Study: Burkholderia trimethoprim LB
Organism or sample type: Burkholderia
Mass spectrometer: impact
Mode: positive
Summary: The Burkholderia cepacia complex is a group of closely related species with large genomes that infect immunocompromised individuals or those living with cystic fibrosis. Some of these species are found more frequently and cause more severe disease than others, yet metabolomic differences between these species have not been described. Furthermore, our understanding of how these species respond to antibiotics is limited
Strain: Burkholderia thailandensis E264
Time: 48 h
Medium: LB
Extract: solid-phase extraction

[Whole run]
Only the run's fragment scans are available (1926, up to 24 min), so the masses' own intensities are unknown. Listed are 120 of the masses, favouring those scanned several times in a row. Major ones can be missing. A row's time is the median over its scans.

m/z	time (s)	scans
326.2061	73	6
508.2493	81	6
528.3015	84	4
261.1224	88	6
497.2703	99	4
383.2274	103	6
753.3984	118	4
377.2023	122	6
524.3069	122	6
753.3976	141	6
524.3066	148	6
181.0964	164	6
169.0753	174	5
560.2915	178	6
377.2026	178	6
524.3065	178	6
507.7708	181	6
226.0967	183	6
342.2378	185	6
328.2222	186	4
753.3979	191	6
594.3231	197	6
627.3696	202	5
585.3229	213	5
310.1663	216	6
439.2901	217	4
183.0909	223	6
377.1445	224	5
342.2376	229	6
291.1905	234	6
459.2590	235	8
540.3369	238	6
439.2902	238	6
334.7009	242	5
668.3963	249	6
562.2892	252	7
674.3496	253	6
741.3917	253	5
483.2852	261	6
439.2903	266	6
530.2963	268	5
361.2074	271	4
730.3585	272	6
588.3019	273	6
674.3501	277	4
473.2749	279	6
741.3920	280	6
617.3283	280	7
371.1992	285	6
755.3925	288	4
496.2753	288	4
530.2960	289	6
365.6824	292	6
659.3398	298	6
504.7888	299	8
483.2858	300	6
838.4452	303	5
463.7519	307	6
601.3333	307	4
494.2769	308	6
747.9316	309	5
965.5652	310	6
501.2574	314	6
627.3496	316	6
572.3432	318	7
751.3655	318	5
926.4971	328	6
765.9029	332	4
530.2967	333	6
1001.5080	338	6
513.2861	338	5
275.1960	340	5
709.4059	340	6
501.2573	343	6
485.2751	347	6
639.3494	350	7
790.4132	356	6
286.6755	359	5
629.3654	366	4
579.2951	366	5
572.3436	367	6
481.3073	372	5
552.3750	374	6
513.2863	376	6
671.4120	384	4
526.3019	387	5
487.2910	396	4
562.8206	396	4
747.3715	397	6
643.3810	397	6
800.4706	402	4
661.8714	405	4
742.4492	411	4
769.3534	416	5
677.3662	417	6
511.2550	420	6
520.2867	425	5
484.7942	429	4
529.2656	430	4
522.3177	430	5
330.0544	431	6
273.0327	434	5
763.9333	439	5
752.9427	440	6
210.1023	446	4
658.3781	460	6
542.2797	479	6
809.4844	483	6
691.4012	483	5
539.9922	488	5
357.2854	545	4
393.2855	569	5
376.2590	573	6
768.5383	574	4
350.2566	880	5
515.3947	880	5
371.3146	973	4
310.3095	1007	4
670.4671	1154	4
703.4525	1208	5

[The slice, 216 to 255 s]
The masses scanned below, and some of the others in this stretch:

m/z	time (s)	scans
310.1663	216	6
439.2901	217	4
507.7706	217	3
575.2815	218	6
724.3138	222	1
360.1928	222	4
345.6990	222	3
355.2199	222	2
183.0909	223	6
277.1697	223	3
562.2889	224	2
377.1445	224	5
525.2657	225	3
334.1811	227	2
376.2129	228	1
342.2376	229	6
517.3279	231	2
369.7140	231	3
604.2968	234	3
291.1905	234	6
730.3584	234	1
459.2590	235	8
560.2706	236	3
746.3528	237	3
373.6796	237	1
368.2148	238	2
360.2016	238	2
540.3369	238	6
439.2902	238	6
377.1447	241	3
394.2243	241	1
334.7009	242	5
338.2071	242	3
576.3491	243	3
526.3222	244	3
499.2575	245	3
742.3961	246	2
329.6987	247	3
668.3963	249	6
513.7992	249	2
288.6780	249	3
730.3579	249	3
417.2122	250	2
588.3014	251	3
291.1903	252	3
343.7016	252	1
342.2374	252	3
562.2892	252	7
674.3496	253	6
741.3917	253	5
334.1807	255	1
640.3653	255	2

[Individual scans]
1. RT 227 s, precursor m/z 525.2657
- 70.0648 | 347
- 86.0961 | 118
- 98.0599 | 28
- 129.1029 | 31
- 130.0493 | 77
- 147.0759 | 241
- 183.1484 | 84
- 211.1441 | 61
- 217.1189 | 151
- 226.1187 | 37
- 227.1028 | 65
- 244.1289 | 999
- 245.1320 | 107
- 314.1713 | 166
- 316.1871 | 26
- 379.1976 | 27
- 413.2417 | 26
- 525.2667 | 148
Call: Ion formula probably C23H37N6O8+.

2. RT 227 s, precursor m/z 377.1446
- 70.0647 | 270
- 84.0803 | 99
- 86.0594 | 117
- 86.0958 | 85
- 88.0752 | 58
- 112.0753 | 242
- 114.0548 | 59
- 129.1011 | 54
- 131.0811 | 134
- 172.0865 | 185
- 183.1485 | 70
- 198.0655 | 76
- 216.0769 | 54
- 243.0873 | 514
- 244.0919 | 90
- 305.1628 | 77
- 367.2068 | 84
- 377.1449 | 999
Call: [M+H]+ of C17H20N4O6, probably Riboflavin, Cc1cc2nc3c(=O)[nH]c(=O)nc-3n(CC(O)C(O)C(O)CO)c2cc1C.
Structure candidates for C17H20N4O6 [M+H]+, most likely first:
Riboflavin, Cc1cc2nc3c(=O)[nH]c(=O)nc-3n(CC(O)C(O)C(O)CO)c2cc1C, p=0.76
Cc1cc2nc3[nH]c(=O)n(CC(O)C(O)C(O)CO)c(=O)c3nc2cc1C, p=0.03
Cc1cccc2c1nc1c(=O)n(C)c(=O)nc-1n2CC(O)C(O)C(O)CO, p=0.03
something else, p=0.18

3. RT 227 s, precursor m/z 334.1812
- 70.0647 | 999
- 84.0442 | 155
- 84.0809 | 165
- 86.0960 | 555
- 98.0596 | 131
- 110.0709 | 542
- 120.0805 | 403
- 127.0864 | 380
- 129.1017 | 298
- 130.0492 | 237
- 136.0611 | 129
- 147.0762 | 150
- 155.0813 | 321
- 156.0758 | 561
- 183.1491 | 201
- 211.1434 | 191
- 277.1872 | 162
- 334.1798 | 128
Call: Fragments with one fitting formula: 130.0492 C5H8NO3+, 86.0960 C5H12N+, 84.0809 C5H10N+, 84.0442 C4H6NO+, 70.0647 C4H8N+. Often a marker: 86.0960 (leucine or isoleucine immonium), 84.0809 (lysine or pipecolate immonium), 84.0442 (glutamate or glutamine fragment); isomers are possible. Formula: undetermined. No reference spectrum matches.

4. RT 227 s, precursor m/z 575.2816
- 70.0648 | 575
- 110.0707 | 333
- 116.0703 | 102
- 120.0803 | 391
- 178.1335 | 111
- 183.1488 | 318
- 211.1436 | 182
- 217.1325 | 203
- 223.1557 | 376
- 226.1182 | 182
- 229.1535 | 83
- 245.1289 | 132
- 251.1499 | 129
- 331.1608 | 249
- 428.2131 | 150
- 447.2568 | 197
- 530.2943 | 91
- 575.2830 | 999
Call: Likely NC(=O)CCC(NC(=O)C1CCCN1C(=O)C1CCCN1C(=O)C(N)Cc1ccccc1)C(=O)NC(CO)C(=O)O or a close isomer (C27H38N6O8, [M+H]+). Class: Polypeptides.

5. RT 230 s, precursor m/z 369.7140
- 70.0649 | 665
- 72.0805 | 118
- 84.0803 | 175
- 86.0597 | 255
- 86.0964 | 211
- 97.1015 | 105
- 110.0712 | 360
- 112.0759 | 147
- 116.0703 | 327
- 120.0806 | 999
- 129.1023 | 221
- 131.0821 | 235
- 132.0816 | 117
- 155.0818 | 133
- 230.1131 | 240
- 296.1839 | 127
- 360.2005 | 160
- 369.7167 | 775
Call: Fragments with one fitting formula: 129.1023 C6H13N2O+, 116.0703 C5H10NO2+, 86.0964 C5H12N+, 86.0597 C4H8NO+, 70.0649 C4H8N+. Often a marker: 86.0964 (leucine or isoleucine immonium), 70.0649 (proline immonium); isomers are possible. Formula: undetermined. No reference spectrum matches.

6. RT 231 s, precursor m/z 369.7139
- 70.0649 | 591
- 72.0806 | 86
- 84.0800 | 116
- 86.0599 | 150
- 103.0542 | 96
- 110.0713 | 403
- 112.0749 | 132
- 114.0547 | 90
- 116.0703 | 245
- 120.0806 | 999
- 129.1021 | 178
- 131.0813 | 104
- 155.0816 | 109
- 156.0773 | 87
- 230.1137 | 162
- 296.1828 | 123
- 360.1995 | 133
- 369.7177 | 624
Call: Fragments with one fitting formula: 116.0703 C5H10NO2+, 103.0542 C8H7+, 86.0599 C4H8NO+, 84.0800 C5H10N+, 70.0649 C4H8N+. Often a marker: 70.0649 (proline immonium); isomers are possible. Formula: undetermined. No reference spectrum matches.

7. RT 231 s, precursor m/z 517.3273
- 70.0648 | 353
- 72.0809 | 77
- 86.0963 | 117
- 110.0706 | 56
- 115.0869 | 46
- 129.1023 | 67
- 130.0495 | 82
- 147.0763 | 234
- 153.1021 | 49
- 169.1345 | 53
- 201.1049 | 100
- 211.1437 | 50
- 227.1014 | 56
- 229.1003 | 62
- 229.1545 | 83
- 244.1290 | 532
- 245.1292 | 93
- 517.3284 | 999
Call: Fragments with one fitting formula: 130.0495 C5H8NO3+, 110.0706 C5H8N3+, 86.0963 C5H12N+, 72.0809 C4H10N+, 70.0648 C4H8N+. Often a marker: 86.0963 (leucine or isoleucine immonium), 70.0648 (proline immonium); isomers are possible. Candidate ion formulas, none certain: C26H49N2O6S+ 0.11. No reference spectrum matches.

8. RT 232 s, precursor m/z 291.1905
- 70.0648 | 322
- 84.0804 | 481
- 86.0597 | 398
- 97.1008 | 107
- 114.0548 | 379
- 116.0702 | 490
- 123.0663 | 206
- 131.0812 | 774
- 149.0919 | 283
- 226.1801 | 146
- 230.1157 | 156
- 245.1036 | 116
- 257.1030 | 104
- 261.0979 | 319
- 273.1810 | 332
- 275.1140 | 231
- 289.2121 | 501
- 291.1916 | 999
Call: Losses from the precursor: H2O to 273.1810. Ion C13H27N2O5+, likely [M+H]+ of C13H26N2O5; structure open.

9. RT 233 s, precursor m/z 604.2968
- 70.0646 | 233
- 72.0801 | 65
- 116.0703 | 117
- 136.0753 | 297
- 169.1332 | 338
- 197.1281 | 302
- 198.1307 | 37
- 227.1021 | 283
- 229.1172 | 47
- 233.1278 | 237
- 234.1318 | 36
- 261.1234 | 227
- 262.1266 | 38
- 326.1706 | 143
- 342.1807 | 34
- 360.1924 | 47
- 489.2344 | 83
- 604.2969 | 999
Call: Likely beta-casochemotide-1, CC(C)C(NC(=O)C1CCCN1C(=O)C(N)Cc1ccc(O)cc1)C(=O)NC(CCC(=O)O)C(=O)N1CCCC1C(=O)O or a close isomer (C29H41N5O9, [M+H]+).

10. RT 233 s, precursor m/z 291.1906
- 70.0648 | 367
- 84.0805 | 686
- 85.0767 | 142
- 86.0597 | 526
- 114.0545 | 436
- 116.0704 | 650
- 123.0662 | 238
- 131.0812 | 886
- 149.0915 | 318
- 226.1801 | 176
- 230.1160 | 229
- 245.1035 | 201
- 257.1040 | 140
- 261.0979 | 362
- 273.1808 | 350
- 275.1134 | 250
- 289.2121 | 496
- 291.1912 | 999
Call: Losses from the precursor: H2O to 273.1808. Ion C13H27N2O5+, likely [M+H]+ of C13H26N2O5; structure open.

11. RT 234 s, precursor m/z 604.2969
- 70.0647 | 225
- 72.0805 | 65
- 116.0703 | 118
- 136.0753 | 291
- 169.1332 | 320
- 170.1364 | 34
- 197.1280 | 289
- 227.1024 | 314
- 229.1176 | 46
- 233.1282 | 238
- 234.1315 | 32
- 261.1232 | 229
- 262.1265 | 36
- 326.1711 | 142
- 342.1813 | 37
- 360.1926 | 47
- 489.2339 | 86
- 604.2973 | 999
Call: Likely beta-casochemotide-1, CC(C)C(NC(=O)C1CCCN1C(=O)C(N)Cc1ccc(O)cc1)C(=O)NC(CCC(=O)O)C(=O)N1CCCC1C(=O)O or a close isomer (C29H41N5O9, [M+H]+). Class: Polypeptides.

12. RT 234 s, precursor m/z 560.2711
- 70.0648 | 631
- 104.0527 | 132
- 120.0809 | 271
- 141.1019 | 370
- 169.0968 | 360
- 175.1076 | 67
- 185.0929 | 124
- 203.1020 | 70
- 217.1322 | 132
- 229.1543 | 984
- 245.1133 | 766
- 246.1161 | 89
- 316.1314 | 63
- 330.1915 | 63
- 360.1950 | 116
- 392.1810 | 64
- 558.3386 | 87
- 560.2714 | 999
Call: Likely CC(N)C(=O)N1CCCC1C(=O)NC(Cc1ccccc1)C(=O)N1CCCC1C(=O)NC(CCC(=O)O)C(=O)O or a close isomer (C27H37N5O8, [M+H]+).

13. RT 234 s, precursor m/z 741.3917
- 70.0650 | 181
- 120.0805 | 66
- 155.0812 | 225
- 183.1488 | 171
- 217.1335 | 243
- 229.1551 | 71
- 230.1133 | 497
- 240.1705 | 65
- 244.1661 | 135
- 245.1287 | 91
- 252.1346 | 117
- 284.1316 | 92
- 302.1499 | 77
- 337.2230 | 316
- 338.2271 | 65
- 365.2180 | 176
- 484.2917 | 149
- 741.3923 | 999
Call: Ion C36H53N8O9+, likely [M+H]+ of C36H52N8O9; structure open.
Structure candidates for C36H52N8O9 [M+H]+, most likely first:
CCC(C)C(NC(=O)C1CCCN1C(=O)CNC(=O)C1CCCN1C(=O)C(N)Cc1ccccc1)C(=O)N1CCCC1C(=O)NC(CC(N)=O)C(=O)O, p=0.47
something else, p=0.53

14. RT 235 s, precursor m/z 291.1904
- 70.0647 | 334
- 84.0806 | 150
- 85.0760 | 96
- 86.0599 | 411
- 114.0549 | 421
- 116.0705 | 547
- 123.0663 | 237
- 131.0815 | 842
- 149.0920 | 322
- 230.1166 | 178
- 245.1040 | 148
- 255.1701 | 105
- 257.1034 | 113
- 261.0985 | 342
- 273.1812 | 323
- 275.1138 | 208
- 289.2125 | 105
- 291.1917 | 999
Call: Losses from the precursor: H2O to 273.1812, 2 H2O to 255.1701. Ion C13H27N2O5+, likely [M+H]+ of C13H26N2O5; structure open.

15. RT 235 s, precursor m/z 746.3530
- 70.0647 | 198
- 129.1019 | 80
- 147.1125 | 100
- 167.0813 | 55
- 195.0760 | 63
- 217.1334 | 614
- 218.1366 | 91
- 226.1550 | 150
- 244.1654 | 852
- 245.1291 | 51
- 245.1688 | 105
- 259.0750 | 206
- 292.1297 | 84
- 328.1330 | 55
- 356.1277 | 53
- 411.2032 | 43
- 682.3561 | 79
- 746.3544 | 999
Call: Ion C35H52N7O9S+, likely [M+H]+ of C35H51N7O9S; structure open.
Structure candidates for C35H51N7O9S [M+H]+, most likely first:
CS(=O)CCC(NC(=O)C1CCC(=O)N1)C(=O)N1CCCC1C(=O)NC(Cc1ccccc1)C(=O)N1CCCC1C(=O)NC(CCCCN)C(=O)O (in silico), p=0.20
something else, p=0.80

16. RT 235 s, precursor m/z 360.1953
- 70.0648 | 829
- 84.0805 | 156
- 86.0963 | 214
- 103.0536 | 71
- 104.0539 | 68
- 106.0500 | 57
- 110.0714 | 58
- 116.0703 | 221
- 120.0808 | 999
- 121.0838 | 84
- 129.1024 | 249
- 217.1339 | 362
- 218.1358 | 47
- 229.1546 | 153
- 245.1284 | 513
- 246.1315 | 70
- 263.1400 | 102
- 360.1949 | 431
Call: Ion C16H30N3O4S+, likely [M+H]+ of C16H29N3O4S; structure open. This scan alone may not settle the call.
Structure candidates for C16H29N3O4S [M+H]+, most likely first:
Met-Pro-Leu, CSCCC(N)C(=O)N1CCCC1C(=O)NC(CC(C)C)C(=O)O, p=0.14
Met-Pro-Ile, CCC(C)C(NC(=O)C1CCCN1C(=O)C(N)CCSC)C(=O)O, p=0.12
something else, p=0.74

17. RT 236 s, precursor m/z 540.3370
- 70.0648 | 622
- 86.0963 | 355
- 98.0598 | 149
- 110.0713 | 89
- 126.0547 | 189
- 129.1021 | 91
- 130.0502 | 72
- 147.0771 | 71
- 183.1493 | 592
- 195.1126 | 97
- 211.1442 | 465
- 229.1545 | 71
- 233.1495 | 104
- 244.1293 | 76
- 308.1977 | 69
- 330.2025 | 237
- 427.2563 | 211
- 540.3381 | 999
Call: Tentatively CCC(C)C(N)C(=O)N1CCCC1C(=O)N1CCCC1C(=O)NC(CC(C)C)C(=O)NC(C(=O)O)C(C)O or a related isomer (C26H45N5O7, [M+H]+).
Structure candidates for C26H45N5O7 [M+H]+, most likely first:
CCC(C)C(N)C(=O)N1CCCC1C(=O)N1CCCC1C(=O)NC(CC(C)C)C(=O)NC(C(=O)O)C(C)O, p=0.28
CCC(C)C(N)C(=O)N1CCCC1C(=O)N1CCCC1C(=O)NC(C(=O)NC(C(=O)O)C(C)O)C(C)CC (in silico), p=0.03
CC(C)CC(N)C(=O)N1CCCC1C(=O)N1CCCC1C(=O)NC(CC(C)C)C(=O)NC(C(=O)O)C(C)O (in silico), p=0.03
something else, p=0.66

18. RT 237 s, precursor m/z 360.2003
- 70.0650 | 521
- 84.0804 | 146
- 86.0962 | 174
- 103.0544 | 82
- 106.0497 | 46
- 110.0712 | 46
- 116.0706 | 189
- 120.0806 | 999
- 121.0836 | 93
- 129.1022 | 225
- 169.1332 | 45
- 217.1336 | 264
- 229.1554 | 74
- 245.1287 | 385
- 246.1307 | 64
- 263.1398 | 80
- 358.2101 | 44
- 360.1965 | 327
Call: Ion formula probably C17H30NO7+. This spectrum alone may not be enough to confirm it.

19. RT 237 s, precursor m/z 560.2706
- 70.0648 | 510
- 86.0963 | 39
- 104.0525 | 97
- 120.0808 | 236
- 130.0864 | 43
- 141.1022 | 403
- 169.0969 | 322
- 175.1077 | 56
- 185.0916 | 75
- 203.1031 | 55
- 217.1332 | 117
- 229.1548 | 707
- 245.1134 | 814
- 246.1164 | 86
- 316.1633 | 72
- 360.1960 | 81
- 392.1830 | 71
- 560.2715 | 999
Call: Likely CC(N)C(=O)N1CCCC1C(=O)NC(Cc1ccccc1)C(=O)N1CCCC1C(=O)NC(CCC(=O)O)C(=O)O or a close isomer (C27H37N5O8, [M+H]+).

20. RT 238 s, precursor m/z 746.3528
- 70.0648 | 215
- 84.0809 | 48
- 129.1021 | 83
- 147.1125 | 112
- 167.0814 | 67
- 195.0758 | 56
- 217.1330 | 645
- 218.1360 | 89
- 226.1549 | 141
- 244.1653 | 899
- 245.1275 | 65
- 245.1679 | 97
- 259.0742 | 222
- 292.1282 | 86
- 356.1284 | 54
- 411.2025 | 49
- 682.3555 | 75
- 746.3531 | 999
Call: Ion C35H52N7O9S+, likely [M+H]+ of C35H51N7O9S; structure open.
Structure candidates for C35H51N7O9S [M+H]+, most likely first:
CS(=O)CCC(NC(=O)C1CCC(=O)N1)C(=O)N1CCCC1C(=O)NC(Cc1ccccc1)C(=O)N1CCCC1C(=O)NC(CCCCN)C(=O)O (in silico), p=0.20
something else, p=0.80

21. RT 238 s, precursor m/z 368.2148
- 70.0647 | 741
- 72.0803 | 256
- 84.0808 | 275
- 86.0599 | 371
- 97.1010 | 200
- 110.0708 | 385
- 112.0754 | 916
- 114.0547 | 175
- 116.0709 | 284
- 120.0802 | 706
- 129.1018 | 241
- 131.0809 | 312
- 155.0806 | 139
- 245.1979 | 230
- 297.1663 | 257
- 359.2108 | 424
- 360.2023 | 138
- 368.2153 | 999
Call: Fragments with one fitting formula: 131.0809 C5H11N2O2+, 116.0709 C5H10NO2+, 86.0599 C4H8NO+, 84.0808 C5H10N+, 70.0647 C4H8N+. Often a marker: 84.0808 (lysine or pipecolate immonium), 70.0647 (proline immonium); isomers are possible. Formula: undetermined. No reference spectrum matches.

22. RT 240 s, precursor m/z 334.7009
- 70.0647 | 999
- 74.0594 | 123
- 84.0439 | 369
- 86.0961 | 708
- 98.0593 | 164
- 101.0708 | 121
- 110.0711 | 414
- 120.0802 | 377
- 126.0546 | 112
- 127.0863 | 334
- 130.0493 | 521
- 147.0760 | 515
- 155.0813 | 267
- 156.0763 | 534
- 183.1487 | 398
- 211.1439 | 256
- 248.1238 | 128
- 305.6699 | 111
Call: Fragments with one fitting formula: 130.0493 C5H8NO3+, 86.0961 C5H12N+, 84.0439 C4H6NO+, 74.0594 C3H8NO+, 70.0647 C4H8N+. Often a marker: 86.0961 (leucine or isoleucine immonium), 84.0439 (glutamate or glutamine fragment), 70.0647 (proline immonium); isomers are possible. Formula: undetermined. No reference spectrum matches.

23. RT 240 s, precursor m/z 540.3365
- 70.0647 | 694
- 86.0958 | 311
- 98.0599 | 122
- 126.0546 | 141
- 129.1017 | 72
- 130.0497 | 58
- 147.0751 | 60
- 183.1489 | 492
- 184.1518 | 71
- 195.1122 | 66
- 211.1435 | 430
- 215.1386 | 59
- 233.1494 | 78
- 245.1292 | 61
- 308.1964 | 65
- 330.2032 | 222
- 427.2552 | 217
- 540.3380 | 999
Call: Tentatively CCC(C)C(N)C(=O)N1CCCC1C(=O)N1CCCC1C(=O)NC(CC(C)C)C(=O)NC(C(=O)O)C(C)O or a related isomer (C26H45N5O7, [M+H]+).
Structure candidates for C26H45N5O7 [M+H]+, most likely first:
CCC(C)C(N)C(=O)N1CCCC1C(=O)N1CCCC1C(=O)NC(CC(C)C)C(=O)NC(C(=O)O)C(C)O, p=0.28
CCC(C)C(N)C(=O)N1CCCC1C(=O)N1CCCC1C(=O)NC(C(=O)NC(C(=O)O)C(C)O)C(C)CC (in silico), p=0.03
CC(C)CC(N)C(=O)N1CCCC1C(=O)N1CCCC1C(=O)NC(CC(C)C)C(=O)NC(C(=O)O)C(C)O (in silico), p=0.03
something else, p=0.66

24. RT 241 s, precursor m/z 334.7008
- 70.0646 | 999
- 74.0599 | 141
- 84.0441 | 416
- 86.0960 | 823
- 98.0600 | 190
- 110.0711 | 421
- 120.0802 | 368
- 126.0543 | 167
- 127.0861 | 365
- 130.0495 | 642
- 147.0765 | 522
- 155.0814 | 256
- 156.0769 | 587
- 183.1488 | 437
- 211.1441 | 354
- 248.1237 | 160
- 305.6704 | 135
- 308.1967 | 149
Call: Fragments with one fitting formula: 130.0495 C5H8NO3+, 86.0960 C5H12N+, 84.0441 C4H6NO+, 74.0599 C3H8NO+, 70.0646 C4H8N+. Often a marker: 86.0960 (leucine or isoleucine immonium), 84.0441 (glutamate or glutamine fragment), 70.0646 (proline immonium); isomers are possible. Formula: undetermined. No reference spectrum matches.

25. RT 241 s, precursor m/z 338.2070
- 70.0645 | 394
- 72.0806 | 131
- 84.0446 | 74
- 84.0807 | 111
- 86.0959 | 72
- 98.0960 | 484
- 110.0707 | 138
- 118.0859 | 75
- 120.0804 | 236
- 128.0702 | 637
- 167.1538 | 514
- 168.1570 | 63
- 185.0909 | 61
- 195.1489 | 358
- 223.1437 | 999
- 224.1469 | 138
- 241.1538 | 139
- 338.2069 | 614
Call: Ion formula probably C17H28N3O4+.

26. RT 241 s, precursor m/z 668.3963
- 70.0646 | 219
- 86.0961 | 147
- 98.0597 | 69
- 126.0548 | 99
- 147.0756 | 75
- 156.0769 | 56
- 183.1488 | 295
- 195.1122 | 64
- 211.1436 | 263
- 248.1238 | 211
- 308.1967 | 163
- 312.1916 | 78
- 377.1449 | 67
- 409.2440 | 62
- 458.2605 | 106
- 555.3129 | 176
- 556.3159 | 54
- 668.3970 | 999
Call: Tentatively CCC(C)C(N)C(=O)N1CCCC1C(=O)N1CCCC1C(=O)NC(CC(C)C)C(=O)NC(C(=O)NC(CCC(N)=O)C(=O)O)C(C)O or a related isomer (C31H53N7O9, [M+H]+).
Structure candidates for C31H53N7O9 [M+H]+, most likely first:
CCC(C)C(N)C(=O)N1CCCC1C(=O)N1CCCC1C(=O)NC(CC(C)C)C(=O)NC(C(=O)NC(CCC(N)=O)C(=O)O)C(C)O, p=0.19
something else, p=0.81

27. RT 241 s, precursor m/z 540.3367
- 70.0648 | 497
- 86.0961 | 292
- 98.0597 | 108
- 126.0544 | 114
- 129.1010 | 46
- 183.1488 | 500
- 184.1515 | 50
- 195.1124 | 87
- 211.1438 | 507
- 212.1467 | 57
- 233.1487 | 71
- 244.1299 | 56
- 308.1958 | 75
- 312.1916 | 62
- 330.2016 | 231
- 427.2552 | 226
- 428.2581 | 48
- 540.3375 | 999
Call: Tentatively CCC(C)C(N)C(=O)N1CCCC1C(=O)N1CCCC1C(=O)NC(CC(C)C)C(=O)NC(C(=O)O)C(C)O or a related isomer (C26H45N5O7, [M+H]+). Class: Polypeptides.
Structure candidates for C26H45N5O7 [M+H]+, most likely first:
CCC(C)C(N)C(=O)N1CCCC1C(=O)N1CCCC1C(=O)NC(CC(C)C)C(=O)NC(C(=O)O)C(C)O, p=0.28
CCC(C)C(N)C(=O)N1CCCC1C(=O)N1CCCC1C(=O)NC(C(=O)NC(C(=O)O)C(C)O)C(C)CC (in silico), p=0.03
CC(C)CC(N)C(=O)N1CCCC1C(=O)N1CCCC1C(=O)NC(CC(C)C)C(=O)NC(C(=O)O)C(C)O (in silico), p=0.03
something else, p=0.66

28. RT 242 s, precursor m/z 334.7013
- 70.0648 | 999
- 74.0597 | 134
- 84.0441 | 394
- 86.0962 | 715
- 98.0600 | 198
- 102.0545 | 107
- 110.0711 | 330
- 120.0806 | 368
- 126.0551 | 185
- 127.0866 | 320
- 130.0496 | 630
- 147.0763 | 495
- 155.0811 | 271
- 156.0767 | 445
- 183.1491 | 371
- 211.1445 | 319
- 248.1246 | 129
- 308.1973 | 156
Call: Fragments with one fitting formula: 130.0496 C5H8NO3+, 126.0551 C6H8NO2+, 86.0962 C5H12N+, 84.0441 C4H6NO+, 70.0648 C4H8N+. Often a marker: 86.0962 (leucine or isoleucine immonium), 84.0441 (glutamate or glutamine fragment), 70.0648 (proline immonium); isomers are possible. Formula: undetermined. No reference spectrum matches.

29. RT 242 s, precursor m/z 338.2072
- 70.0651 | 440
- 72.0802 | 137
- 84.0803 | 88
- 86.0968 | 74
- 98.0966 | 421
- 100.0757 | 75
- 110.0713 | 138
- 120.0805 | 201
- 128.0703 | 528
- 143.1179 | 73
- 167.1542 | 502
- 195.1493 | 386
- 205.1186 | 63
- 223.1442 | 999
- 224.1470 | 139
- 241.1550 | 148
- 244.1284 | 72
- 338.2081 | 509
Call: Ion formula probably C17H28N3O4+.

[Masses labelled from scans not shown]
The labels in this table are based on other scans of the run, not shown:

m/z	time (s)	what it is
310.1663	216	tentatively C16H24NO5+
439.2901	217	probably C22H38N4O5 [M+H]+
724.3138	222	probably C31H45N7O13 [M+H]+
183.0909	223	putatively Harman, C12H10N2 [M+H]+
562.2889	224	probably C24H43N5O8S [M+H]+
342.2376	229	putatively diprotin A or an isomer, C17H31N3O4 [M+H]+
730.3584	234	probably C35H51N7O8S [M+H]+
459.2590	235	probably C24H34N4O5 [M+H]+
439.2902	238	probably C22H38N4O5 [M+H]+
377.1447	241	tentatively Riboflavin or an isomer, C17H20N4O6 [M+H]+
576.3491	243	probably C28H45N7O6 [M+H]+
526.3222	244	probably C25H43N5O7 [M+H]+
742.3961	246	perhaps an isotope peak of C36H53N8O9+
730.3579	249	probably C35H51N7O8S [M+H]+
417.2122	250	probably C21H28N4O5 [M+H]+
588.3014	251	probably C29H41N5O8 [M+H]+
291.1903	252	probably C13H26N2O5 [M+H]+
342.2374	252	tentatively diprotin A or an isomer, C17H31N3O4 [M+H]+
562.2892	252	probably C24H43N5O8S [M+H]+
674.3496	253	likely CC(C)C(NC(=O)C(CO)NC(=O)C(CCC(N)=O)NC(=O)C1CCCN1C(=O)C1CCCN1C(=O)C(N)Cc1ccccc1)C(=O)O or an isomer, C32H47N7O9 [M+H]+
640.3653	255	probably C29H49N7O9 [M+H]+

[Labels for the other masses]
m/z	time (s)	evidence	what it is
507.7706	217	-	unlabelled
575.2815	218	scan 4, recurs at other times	likely NC(=O)CCC(NC(=O)C1CCCN1C(=O)C1CCCN1C(=O)C(N)Cc1ccccc1)C(=O)NC(CO)C(=O)O or an isomer, C27H38N6O8 [M+H]+ (perhaps background, or a peak's tail)
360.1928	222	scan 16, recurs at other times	probably C16H29N3O4S [M+H]+ (perhaps background, or a peak's tail)
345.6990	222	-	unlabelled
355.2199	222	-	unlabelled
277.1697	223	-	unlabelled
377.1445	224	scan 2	likely Riboflavin, C17H20N4O6 [M+H]+
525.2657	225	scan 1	tentatively C23H37N6O8+
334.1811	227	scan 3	unlabelled
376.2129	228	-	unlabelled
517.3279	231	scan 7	unlabelled
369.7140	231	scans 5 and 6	unlabelled
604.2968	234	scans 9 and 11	likely beta-casochemotide-1 or an isomer, C29H41N5O9 [M+H]+
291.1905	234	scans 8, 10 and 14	probably C13H26N2O5 [M+H]+
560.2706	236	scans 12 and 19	likely CC(N)C(=O)N1CCCC1C(=O)NC(Cc1ccccc1)C(=O)N1CCCC1C(=O)NC(CCC(=O)O)C(=O)O or an isomer, C27H37N5O8 [M+H]+
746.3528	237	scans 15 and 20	probably C35H51N7O9S [M+H]+
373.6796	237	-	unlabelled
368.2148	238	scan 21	unlabelled
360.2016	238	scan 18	tentatively C17H30NO7+
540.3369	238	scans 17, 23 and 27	tentatively CCC(C)C(N)C(=O)N1CCCC1C(=O)N1CCCC1C(=O)NC(CC(C)C)C(=O)NC(C(=O)O)C(C)O or an isomer, C26H45N5O7 [M+H]+
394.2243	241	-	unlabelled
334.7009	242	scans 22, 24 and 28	unlabelled
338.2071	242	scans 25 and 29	tentatively C17H28N3O4+
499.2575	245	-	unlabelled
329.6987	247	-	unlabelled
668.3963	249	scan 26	tentatively CCC(C)C(N)C(=O)N1CCCC1C(=O)N1CCCC1C(=O)NC(CC(C)C)C(=O)NC(C(=O)NC(CCC(N)=O)C(=O)O)C(C)O or an isomer, C31H53N7O9 [M+H]+
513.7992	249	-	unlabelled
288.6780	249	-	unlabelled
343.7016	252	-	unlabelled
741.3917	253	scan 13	probably C36H52N8O9 [M+H]+
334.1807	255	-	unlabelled